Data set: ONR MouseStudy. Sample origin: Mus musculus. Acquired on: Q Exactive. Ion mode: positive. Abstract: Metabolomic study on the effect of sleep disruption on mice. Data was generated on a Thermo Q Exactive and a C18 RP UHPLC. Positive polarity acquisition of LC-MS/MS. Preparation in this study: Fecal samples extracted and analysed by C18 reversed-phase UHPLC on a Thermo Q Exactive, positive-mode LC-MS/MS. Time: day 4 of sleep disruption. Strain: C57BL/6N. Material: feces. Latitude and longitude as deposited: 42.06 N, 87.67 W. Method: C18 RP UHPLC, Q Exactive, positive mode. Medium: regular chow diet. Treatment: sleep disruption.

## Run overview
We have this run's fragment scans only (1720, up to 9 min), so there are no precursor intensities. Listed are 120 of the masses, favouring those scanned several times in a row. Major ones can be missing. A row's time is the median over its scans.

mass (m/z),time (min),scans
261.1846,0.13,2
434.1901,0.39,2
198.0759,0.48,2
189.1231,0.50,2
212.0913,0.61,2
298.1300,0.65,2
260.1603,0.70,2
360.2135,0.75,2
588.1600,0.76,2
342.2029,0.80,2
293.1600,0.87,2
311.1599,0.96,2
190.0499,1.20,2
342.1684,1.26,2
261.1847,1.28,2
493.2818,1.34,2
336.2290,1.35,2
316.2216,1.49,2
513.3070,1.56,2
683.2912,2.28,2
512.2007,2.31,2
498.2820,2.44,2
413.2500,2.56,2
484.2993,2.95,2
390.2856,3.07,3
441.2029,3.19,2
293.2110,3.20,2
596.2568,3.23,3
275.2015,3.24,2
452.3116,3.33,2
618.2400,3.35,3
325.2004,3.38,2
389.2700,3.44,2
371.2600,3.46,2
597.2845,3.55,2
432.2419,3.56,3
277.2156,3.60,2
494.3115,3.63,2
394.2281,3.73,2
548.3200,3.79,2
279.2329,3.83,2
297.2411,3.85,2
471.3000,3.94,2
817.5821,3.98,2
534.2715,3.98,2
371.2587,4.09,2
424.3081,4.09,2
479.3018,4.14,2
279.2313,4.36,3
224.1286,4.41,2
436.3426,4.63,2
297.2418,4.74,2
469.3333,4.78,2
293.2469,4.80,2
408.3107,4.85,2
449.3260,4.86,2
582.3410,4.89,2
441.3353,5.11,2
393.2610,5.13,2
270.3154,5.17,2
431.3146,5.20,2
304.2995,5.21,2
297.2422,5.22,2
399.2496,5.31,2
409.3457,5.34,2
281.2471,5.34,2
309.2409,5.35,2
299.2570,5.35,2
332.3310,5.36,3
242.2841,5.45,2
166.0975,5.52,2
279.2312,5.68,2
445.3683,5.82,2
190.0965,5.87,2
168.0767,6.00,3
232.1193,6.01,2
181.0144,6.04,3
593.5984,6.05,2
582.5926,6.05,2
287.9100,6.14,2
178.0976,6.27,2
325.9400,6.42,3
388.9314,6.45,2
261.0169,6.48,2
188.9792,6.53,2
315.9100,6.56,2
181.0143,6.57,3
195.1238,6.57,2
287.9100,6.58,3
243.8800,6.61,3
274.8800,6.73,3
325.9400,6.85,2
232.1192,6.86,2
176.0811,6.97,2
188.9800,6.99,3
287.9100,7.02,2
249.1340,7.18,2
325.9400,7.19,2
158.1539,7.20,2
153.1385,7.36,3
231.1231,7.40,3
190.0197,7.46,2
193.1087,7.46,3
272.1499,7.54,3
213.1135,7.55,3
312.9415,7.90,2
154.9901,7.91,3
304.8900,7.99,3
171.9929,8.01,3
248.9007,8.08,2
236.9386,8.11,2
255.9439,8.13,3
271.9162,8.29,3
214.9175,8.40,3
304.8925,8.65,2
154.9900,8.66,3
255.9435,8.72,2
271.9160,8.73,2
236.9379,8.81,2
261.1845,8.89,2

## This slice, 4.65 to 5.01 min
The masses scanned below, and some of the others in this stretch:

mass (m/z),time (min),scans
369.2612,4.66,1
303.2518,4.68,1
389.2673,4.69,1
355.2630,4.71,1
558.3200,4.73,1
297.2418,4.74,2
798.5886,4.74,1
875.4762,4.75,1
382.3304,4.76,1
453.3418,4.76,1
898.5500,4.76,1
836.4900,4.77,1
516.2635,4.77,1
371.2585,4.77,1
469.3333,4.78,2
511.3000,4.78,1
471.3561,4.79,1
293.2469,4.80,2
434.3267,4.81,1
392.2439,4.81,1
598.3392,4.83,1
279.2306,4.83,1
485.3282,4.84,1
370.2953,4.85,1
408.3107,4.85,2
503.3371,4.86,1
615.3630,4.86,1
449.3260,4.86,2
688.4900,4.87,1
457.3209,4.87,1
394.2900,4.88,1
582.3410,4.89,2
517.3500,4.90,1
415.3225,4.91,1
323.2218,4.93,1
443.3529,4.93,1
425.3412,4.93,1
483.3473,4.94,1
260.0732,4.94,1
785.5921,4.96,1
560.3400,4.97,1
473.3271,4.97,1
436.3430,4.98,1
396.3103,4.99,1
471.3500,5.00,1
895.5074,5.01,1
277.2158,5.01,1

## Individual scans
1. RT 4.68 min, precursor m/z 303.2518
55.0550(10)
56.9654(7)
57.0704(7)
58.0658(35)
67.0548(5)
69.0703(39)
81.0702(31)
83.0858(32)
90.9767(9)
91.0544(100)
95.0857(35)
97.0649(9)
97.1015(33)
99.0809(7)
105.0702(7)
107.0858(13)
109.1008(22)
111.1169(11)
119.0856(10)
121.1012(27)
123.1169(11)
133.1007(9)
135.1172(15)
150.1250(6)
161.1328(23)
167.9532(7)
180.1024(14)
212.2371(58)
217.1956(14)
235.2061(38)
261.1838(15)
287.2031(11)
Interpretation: C17H35O4+; most likely C17H34O4 as [M+H]+. No structure assigned. This scan alone may not settle the call.
Peaks:
235.2061 C16H27O+
217.1956 C16H25+
161.1328 C12H17+
135.1172 C10H15+
133.1007 C10H13+
123.1169 C9H15+
121.1012 C9H13+
119.0856 C9H11+
111.1169 C8H15+ (loss of C9H20O4)
109.1008 C8H13+
107.0858 C8H11+
105.0702 C8H9+
99.0809 C6H11O+
97.1015 C7H13+
97.0649 C6H9O+
95.0857 C7H11+
91.0544 C7H7+
83.0858 C6H11+
81.0702 C6H9+
69.0703 C5H9+
67.0548 C5H7+
57.0704 C4H9+
55.0550 C4H7+
Structure candidates for C17H34O4 [M+H]+, most likely first:
methyl 10,16-dihydroxyhexadecanoate, COC(=O)CCCCCCCCC(O)CCCCCCO (0.20)
methyl 9,16-dihydroxyhexadecanoate, COC(=O)CCCCCCCC(O)CCCCCCCO (0.10)
methyl 7,16-dihydroxyhexadecanoate, COC(=O)CCCCCC(O)CCCCCCCCCO (0.03)
not listed (0.67)

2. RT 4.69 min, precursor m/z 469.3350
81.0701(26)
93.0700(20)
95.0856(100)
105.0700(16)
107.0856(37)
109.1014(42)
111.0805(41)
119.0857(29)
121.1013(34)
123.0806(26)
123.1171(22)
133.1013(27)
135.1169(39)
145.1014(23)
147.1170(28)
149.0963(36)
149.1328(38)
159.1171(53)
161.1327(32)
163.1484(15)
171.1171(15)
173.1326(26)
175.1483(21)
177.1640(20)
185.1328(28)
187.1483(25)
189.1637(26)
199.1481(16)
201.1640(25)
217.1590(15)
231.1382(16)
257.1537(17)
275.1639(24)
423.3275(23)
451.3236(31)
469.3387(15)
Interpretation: Composition C30H45O4+; not identified further. Likely class: Prenol lipids.
Peaks:
451.3236 C30H43O3+ (loss of H2O)
423.3275 C29H43O2+ (loss of CH2O2)
275.1639 C17H23O3+ (loss of C13H22O)
257.1537 C17H21O2+
231.1382 C15H19O2+
217.1590 C15H21O+
201.1640 C15H21+
199.1481 C15H19+
189.1637 C14H21+
187.1483 C14H19+
185.1328 C14H17+
177.1640 C13H21+
175.1483 C13H19+
173.1326 C13H17+
171.1171 C13H15+
163.1484 C12H19+
161.1327 C12H17+
159.1171 C12H15+
149.1328 C11H17+
149.0963 C10H13O+
147.1170 C11H15+
145.1014 C11H13+
135.1169 C10H15+
133.1013 C10H13+
123.1171 C9H15+
123.0806 C8H11O+
121.1013 C9H13+
119.0857 C9H11+
111.0805 C7H11O+
109.1014 C8H13+
107.0856 C8H11+
105.0700 C8H9+
95.0856 C7H11+
93.0700 C7H9+
81.0701 C6H9+

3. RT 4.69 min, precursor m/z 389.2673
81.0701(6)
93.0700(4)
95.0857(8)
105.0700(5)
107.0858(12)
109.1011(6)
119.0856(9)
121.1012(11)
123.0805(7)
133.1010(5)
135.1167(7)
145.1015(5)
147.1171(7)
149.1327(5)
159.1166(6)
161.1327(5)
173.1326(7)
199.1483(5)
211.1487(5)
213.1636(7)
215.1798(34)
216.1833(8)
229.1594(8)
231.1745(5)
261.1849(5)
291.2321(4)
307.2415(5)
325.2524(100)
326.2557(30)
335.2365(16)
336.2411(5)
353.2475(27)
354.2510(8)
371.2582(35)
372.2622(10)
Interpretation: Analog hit: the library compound | CC(C=CC(=O)O)C1CCC2C3CCC4CC(O)CCC4(C)C3CC(O)C12C | [M+H-H2O]+ | delta +15.9949 | +O. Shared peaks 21, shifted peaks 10. That gives C24H37O4+. Treat the relationship as a lead only.
Peaks:
371.2582 C24H35O3+ (loss of H2O)
353.2475 C24H33O2+ (loss of 2 H2O)
335.2365 C24H31O+ (loss of 3 H2O)
325.2524 C23H33O+ (loss of CH2O2 + H2O)
261.1849 C17H25O2+ (loss of C7H12O2)
231.1745 C16H23O+ (loss of C8H14O3)
229.1594 C16H21O+ (loss of C8H16O3)
215.1798 C16H23+ (loss of C8H14O4)
213.1636 C16H21+ (loss of C8H16O4)
211.1487 C16H19+ (loss of C8H18O4)
199.1483 C15H19+ (loss of C9H18O4)
173.1326 C13H17+
161.1327 C12H17+
159.1166 C12H15+
149.1327 C11H17+
147.1171 C11H15+
145.1015 C11H13+
135.1167 C10H15+
133.1010 C10H13+
123.0805 C8H11O+
121.1012 C9H13+
119.0856 C9H11+
109.1011 C8H13+
107.0858 C8H11+
105.0700 C8H9+
95.0857 C7H11+

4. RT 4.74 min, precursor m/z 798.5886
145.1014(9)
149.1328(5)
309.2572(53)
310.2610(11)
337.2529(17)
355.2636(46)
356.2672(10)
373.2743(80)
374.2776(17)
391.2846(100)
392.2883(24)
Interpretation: Likely 12-Ketolithocholic acid, CC(CCC(=O)O)C1CCC2C3CCC4CC(O)CCC4(C)C3CC(=O)C12C or a close isomer (C24H38O4, [2M+NH4]+). Likely class: Steroids and steroid derivatives. Another ion of the same compound would help confirm this.
Peaks:
391.2846 C24H39O4+
373.2743 C24H37O3+
355.2636 C24H35O2+
337.2529 C24H33O+
309.2572 C23H33+
149.1328 C11H17+
145.1014 C11H13+

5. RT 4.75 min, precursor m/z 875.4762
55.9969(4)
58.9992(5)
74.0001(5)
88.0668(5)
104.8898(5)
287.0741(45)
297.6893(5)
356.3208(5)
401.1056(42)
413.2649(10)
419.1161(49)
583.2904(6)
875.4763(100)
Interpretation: C45H72NaO15+; most likely C45H72O15 as [M+Na]+. No structure assigned.
Peaks:
875.4763 precursor
413.2649 C24H38NaO4+
287.0741 C10H16NaO8+

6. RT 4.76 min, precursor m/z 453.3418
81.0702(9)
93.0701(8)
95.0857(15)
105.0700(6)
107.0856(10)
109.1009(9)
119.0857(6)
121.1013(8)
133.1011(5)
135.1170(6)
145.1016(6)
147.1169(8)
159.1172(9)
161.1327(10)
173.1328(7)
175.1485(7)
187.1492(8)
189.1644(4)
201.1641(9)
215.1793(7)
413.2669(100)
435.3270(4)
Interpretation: By mass alone: 173.1328 C13H17+, 161.1327 C12H17+, 159.1172 C12H15+, 147.1169 C11H15+, 145.1016 C11H13+, 135.1170 C10H15+, 133.1011 C10H13+, 121.1013 C9H13+, 119.0857 C9H11+, 109.1009 C8H13+, 107.0856 C8H11+, 105.0700 C8H9+, 95.0857 C7H11+, 93.0701 C7H9+, 81.0702 C6H9+.

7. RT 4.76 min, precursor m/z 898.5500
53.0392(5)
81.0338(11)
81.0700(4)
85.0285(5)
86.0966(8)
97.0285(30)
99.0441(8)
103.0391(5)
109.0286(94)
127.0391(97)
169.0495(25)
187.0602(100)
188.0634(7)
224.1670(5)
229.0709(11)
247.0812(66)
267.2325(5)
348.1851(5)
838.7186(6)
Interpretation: Best ion formula, uncertain: C47H80NO15+.
Peaks:
267.2325 C17H31O2+
247.0812 C10H15O7+
229.0709 C10H13O6+
187.0602 C8H11O5+
169.0495 C8H9O4+
127.0391 C6H7O3+
109.0286 C6H5O2+
103.0391 C4H7O3+
99.0441 C5H7O2+
97.0285 C5H5O2+
85.0285 C4H5O2+
81.0700 C6H9+
81.0338 C5H5O+
53.0392 C4H5+

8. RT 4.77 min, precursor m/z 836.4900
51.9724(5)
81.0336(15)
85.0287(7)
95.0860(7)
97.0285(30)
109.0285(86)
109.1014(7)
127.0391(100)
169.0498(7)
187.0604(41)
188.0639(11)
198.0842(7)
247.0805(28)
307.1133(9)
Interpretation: Best ion formula, uncertain: C45H71O14+. The selected precursor is its M+1 isotope peak.

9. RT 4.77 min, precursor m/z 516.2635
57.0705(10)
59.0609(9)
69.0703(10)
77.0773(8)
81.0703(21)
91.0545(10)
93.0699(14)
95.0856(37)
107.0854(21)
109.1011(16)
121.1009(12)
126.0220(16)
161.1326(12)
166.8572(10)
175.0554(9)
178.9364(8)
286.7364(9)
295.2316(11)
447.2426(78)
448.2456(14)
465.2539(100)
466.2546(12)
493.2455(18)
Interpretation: Tentative formulas, best first: C25H42NO8S+ 0.08. By mass alone: 161.1326 C12H17+, 121.1009 C9H13+, 109.1011 C8H13+, 107.0854 C8H11+, 95.0856 C7H11+, 93.0699 C7H9+, 91.0545 C7H7+, 81.0703 C6H9+, 69.0703 C5H9+, 59.0609 C2H7N2+, 57.0705 C4H9+.

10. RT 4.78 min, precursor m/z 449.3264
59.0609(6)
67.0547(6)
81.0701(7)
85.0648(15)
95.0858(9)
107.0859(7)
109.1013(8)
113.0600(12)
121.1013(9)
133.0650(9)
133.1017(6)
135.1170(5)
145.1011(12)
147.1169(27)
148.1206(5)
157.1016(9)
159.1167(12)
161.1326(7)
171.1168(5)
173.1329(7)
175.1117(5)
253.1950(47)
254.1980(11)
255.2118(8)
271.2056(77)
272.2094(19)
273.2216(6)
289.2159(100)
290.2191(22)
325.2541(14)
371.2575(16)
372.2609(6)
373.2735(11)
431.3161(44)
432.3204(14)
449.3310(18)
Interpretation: C27H45O5+; most likely C27H44O5 as [M+H]+. No structure assigned. Likely class: Steroids and steroid derivatives.
Peaks:
449.3310 precursor
431.3161 C27H43O4+ (loss of H2O)
373.2735 C24H37O3+ (loss of C3H8O2)
371.2575 C24H35O3+
289.2159 C19H29O2+ (loss of C8H16O3)
273.2216 C19H29O+ (loss of C8H16O4)
271.2056 C19H27O+ (loss of C8H18O4)
255.2118 C19H27+ (loss of C8H18O5)
175.1117 C12H15O+
173.1329 C13H17+
171.1168 C13H15+
161.1326 C12H17+
159.1167 C12H15+
157.1016 C12H13+
147.1169 C11H15+
145.1011 C11H13+
135.1170 C10H15+
133.1017 C10H13+
133.0650 C9H9O+
121.1013 C9H13+
113.0600 C6H9O2+
109.1013 C8H13+
107.0859 C8H11+
95.0858 C7H11+
85.0648 C5H9O+
81.0701 C6H9+
67.0547 C5H7+

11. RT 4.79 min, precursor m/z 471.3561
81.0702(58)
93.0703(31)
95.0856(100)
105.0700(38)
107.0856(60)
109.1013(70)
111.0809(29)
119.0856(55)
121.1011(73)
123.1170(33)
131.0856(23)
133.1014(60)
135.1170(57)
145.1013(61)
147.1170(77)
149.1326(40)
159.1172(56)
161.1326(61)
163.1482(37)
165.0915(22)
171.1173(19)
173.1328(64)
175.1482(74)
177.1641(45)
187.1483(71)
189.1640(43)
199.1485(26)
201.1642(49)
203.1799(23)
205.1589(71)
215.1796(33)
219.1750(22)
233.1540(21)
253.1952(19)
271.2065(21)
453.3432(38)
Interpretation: Tentative formulas, best first: C22H52N2O6P+ 0.11. By mass alone: 173.1328 C13H17+, 171.1173 C13H15+, 163.1482 C12H19+, 161.1326 C12H17+, 159.1172 C12H15+, 149.1326 C11H17+, 147.1170 C11H15+, 145.1013 C11H13+, 135.1170 C10H15+, 133.1014 C10H13+, 131.0856 C10H11+, 123.1170 C9H15+, 121.1011 C9H13+, 119.0856 C9H11+, 111.0809 C7H11O+, 109.1013 C8H13+, 107.0856 C8H11+, 105.0700 C8H9+, 95.0856 C7H11+, 93.0703 C7H9+, 81.0702 C6H9+.

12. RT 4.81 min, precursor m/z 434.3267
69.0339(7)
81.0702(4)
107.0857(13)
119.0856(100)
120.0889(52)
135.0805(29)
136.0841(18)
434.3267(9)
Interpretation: Composition C26H44NO4+; not identified further. This scan alone may not settle the call.
Peaks:
434.3267 precursor
135.0805 C9H11O+
119.0856 C9H11+
107.0857 C8H11+
81.0702 C6H9+
69.0339 C4H5O+

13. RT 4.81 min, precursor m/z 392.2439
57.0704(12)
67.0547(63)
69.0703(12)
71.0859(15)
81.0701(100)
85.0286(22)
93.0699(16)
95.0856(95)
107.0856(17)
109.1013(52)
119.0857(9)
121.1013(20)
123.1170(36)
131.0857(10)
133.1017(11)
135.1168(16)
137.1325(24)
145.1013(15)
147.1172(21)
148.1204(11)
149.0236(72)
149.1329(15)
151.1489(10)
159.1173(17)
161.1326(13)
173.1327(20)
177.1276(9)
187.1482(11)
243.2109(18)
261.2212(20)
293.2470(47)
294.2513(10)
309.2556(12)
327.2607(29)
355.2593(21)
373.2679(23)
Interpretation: C19H38NO5S+; most likely C19H34O5S as [M+NH4]+. No structure assigned.
Peaks:
293.2470 C19H33O2+
261.2212 C18H29O+
243.2109 C18H27+
187.1482 C14H19+
177.1276 C12H17O+
173.1327 C13H17+
161.1326 C12H17+
159.1173 C12H15+
151.1489 C11H19+
149.1329 C11H17+
149.0236 C8H5O3+
147.1172 C11H15+
145.1013 C11H13+
137.1325 C10H17+
135.1168 C10H15+
133.1017 C10H13+
131.0857 C10H11+
123.1170 C9H15+
121.1013 C9H13+
119.0857 C9H11+
109.1013 C8H13+
107.0856 C8H11+
95.0856 C7H11+
93.0699 C7H9+
85.0286 C4H5O2+
81.0701 C6H9+
71.0859 C5H11+
69.0703 C5H9+
67.0547 C5H7+
57.0704 C4H9+

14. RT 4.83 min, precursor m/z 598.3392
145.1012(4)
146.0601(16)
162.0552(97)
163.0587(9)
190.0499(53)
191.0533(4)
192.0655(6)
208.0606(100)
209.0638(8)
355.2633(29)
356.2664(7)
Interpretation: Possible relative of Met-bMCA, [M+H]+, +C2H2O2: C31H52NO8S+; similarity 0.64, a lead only.

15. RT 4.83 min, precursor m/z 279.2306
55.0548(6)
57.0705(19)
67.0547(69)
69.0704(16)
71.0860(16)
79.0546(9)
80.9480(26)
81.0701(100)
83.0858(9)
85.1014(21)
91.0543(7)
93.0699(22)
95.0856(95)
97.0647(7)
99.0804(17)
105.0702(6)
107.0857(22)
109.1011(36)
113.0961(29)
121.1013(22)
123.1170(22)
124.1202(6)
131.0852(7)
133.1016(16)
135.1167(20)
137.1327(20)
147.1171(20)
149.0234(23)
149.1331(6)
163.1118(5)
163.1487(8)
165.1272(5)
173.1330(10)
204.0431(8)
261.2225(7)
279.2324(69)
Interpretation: Composition C18H31O2+; not identified further. Likely class: Fatty Acyls.
Peaks:
279.2324 precursor
261.2225 C18H29O+ (loss of H2O)
165.1272 C11H17O+ (loss of C7H14O)
163.1487 C12H19+ (loss of C6H12O2)
163.1118 C11H15O+ (loss of C7H16O)
149.1331 C11H17+ (loss of C7H14O2)
147.1171 C11H15+ (loss of C7H16O2)
137.1327 C10H17+ (loss of C8H14O2)
135.1167 C10H15+ (loss of C8H16O2)
133.1016 C10H13+ (loss of C8H18O2)
131.0852 C10H11+
123.1170 C9H15+ (loss of C9H16O2)
121.1013 C9H13+ (loss of C9H18O2)
113.0961 C7H13O+ (loss of C11H18O)
109.1011 C8H13+ (loss of C10H18O2)
107.0857 C8H11+ (loss of C10H20O2)
105.0702 C8H9+ (loss of C10H22O2)
99.0804 C6H11O+ (loss of C12H20O)
97.0647 C6H9O+ (loss of C12H22O)
95.0856 C7H11+ (loss of C11H20O2)
93.0699 C7H9+ (loss of C11H22O2)
91.0543 C7H7+ (loss of C11H24O2)
85.1014 C6H13+ (loss of C12H18O2)
83.0858 C6H11+ (loss of C12H20O2)
81.0701 C6H9+ (loss of C12H22O2)
79.0546 C6H7+
71.0860 C5H11+
69.0704 C5H9+
67.0547 C5H7+
57.0705 C4H9+
55.0548 C4H7+

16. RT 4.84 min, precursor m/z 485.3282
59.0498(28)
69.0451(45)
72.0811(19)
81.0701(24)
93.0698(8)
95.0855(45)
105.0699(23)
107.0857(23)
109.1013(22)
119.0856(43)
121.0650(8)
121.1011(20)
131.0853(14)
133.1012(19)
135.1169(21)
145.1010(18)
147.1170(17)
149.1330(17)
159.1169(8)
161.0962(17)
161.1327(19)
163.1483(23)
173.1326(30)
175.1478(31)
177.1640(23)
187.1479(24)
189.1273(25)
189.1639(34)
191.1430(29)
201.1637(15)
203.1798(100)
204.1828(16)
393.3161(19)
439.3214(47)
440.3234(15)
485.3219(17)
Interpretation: C30H45O5+; most likely C30H44O5 as [M+H]+. No structure assigned. This scan alone may not settle the call.
Peaks:
485.3219 precursor
439.3214 C29H43O3+ (loss of CH2O2)
393.3161 C28H41O+ (loss of C2H4O4)
203.1798 C15H23+
201.1637 C15H21+
191.1430 C13H19O+
189.1639 C14H21+
189.1273 C13H17O+
187.1479 C14H19+
177.1640 C13H21+
175.1478 C13H19+
173.1326 C13H17+
163.1483 C12H19+
161.1327 C12H17+
161.0962 C11H13O+
159.1169 C12H15+
149.1330 C11H17+
147.1170 C11H15+
145.1010 C11H13+
135.1169 C10H15+
133.1012 C10H13+
131.0853 C10H11+
121.1011 C9H13+
121.0650 C8H9O+
119.0856 C9H11+
109.1013 C8H13+
107.0857 C8H11+
105.0699 C8H9+
95.0855 C7H11+
93.0698 C7H9+
81.0701 C6H9+
59.0498 C3H7O+
Structure candidates for C30H44O5 [M+H]+, most likely first:
C=C(C)C1CCC2(C(=O)O)CCC3(C(=O)O)C(CCC4C5(C)CCC(=O)C(C)(C)C5CCC43C)C12 (0.16)
CC1CCC2(C(=O)O)CCC3(C)C(=CCC4C5(C)CCC(O)C(C)(C(=O)O)C5=CCC43C)C2C1C (0.03)
not listed (0.81)

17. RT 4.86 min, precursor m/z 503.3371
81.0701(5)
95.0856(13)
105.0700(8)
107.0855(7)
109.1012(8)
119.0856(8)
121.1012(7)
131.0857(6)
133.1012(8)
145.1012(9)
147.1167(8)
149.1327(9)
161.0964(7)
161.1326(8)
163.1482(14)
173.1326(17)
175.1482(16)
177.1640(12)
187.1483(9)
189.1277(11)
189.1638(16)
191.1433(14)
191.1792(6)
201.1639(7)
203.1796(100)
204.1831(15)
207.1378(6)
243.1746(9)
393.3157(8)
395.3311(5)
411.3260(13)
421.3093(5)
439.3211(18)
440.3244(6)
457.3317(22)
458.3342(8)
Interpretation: [M+H]+ of C30H46O6; best candidate, uncertain: Medicagenic acid, CC1(C)CCC2(C(=O)O)CCC3(C)C(=CCC4C5(C)CC(O)C(O)C(C)(C(=O)O)C5CCC43C)C2C1. Likely class: Prenol lipids.
Peaks:
457.3317 C29H45O4+ (loss of CH2O2)
439.3211 C29H43O3+ (loss of CH2O2 + H2O)
421.3093 C29H41O2+
411.3260 C28H43O2+ (loss of C2H4O4)
395.3311 C28H43O+ (loss of C2H4O5)
393.3157 C28H41O+ (loss of C2H6O5)
243.1746 C17H23O+
207.1378 C13H19O2+
203.1796 C15H23+
201.1639 C15H21+
191.1792 C14H23+
191.1433 C13H19O+
189.1638 C14H21+
189.1277 C13H17O+
187.1483 C14H19+
177.1640 C13H21+
175.1482 C13H19+
173.1326 C13H17+
163.1482 C12H19+
161.1326 C12H17+
161.0964 C11H13O+
149.1327 C11H17+
147.1167 C11H15+
145.1012 C11H13+
133.1012 C10H13+
131.0857 C10H11+
121.1012 C9H13+
119.0856 C9H11+
109.1012 C8H13+
107.0855 C8H11+
105.0700 C8H9+
95.0856 C7H11+
81.0701 C6H9+
Structure candidates for C30H46O6 [M+H]+, most likely first:
Medicagenic acid, CC1(C)CCC2(C(=O)O)CCC3(C)C(=CCC4C5(C)CC(O)C(O)C(C)(C(=O)O)C5CCC43C)C2C1 (0.50)
not listed (0.50)

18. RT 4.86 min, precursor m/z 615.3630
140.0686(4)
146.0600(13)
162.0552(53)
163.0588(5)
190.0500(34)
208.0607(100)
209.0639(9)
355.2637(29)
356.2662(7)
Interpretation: Best ion formula, uncertain: C34H51N2O8+. Likely class: Steroids and steroid derivatives.
Peaks:
355.2637 C24H35O2+
208.0607 C10H10NO4+
190.0500 C10H8NO3+
162.0552 C9H8NO2+
146.0600 C9H8NO+

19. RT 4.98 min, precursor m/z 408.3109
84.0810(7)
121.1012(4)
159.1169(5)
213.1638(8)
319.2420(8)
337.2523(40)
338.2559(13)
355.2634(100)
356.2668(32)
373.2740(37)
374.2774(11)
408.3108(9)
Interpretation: Composition C24H42NO4+; not identified further. Likely class: Steroids and steroid derivatives.
Peaks:
408.3108 precursor
373.2740 C24H37O3+ (loss of H2O + NH3)
355.2634 C24H35O2+ (loss of 2 H2O + NH3)
337.2523 C24H33O+
319.2420 C24H31+
213.1638 C16H21+
159.1169 C12H15+
121.1012 C9H13+

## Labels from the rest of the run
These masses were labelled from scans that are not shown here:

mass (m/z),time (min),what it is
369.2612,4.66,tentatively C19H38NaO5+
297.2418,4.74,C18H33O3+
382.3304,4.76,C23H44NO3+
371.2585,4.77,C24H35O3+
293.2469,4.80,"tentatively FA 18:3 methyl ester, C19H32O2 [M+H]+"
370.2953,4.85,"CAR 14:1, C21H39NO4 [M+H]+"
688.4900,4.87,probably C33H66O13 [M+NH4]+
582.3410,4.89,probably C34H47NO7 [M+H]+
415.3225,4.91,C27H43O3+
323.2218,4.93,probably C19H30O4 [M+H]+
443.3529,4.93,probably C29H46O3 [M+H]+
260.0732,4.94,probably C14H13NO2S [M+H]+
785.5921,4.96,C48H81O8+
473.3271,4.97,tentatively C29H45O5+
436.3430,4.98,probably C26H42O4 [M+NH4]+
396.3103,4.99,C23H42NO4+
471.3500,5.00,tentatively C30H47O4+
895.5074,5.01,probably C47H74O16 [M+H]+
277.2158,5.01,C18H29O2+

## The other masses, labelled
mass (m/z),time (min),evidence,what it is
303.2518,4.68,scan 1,probably C17H34O4 [M+H]+
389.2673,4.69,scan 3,C24H37O4+
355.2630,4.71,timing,probably [M+H-2H2O]+ of the molecule that gives 798.5886 (likely 12-Ketolithocholic acid or an isomer)
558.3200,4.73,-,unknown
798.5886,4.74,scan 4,"likely 12-Ketolithocholic acid or an isomer, C24H38O4 [2M+NH4]+"
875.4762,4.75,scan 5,probably C45H72O15 [M+Na]+
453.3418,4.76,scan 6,unknown
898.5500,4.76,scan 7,tentatively C47H80NO15+
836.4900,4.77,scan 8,perhaps an isotope peak of C45H71O14+
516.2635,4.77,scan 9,unknown
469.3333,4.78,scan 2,C30H45O4+
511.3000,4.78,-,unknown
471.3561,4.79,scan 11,unknown
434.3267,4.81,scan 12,probably C26H44NO4+
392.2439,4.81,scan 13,probably C19H34O5S [M+NH4]+
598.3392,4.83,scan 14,unknown
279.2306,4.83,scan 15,C18H31O2+
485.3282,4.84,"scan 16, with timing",probably [M+H-H2O]+ of the molecule that gives 503.3371 (tentatively Medicagenic acid)
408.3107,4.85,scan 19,C24H42NO4+
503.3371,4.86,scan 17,"tentatively Medicagenic acid, C30H46O6 [M+H]+"
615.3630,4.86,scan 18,tentatively C34H51N2O8+
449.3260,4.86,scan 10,probably C27H44O5 [M+H]+
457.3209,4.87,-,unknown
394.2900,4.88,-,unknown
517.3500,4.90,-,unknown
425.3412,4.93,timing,probably [M+H-H2O]+ of the molecule that gives 443.3529 (C29H46O3)
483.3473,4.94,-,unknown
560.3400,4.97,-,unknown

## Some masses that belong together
- At 4.74 min, 2 masses probably come from one molecule, likely 12-Ketolithocholic acid or an isomer (C24H38O4): 798.5886 [2M+NH4]+ and 355.2630 [M+H-2H2O]+.
- At 4.86 min, 2 masses probably come from one molecule, tentatively Medicagenic acid (C30H46O6): 503.3371 [M+H]+ and 485.3282 [M+H-H2O]+.
- At 4.93 min, 2 masses probably come from one molecule, C29H46O3: 443.3529 [M+H]+ and 425.3412 [M+H-H2O]+.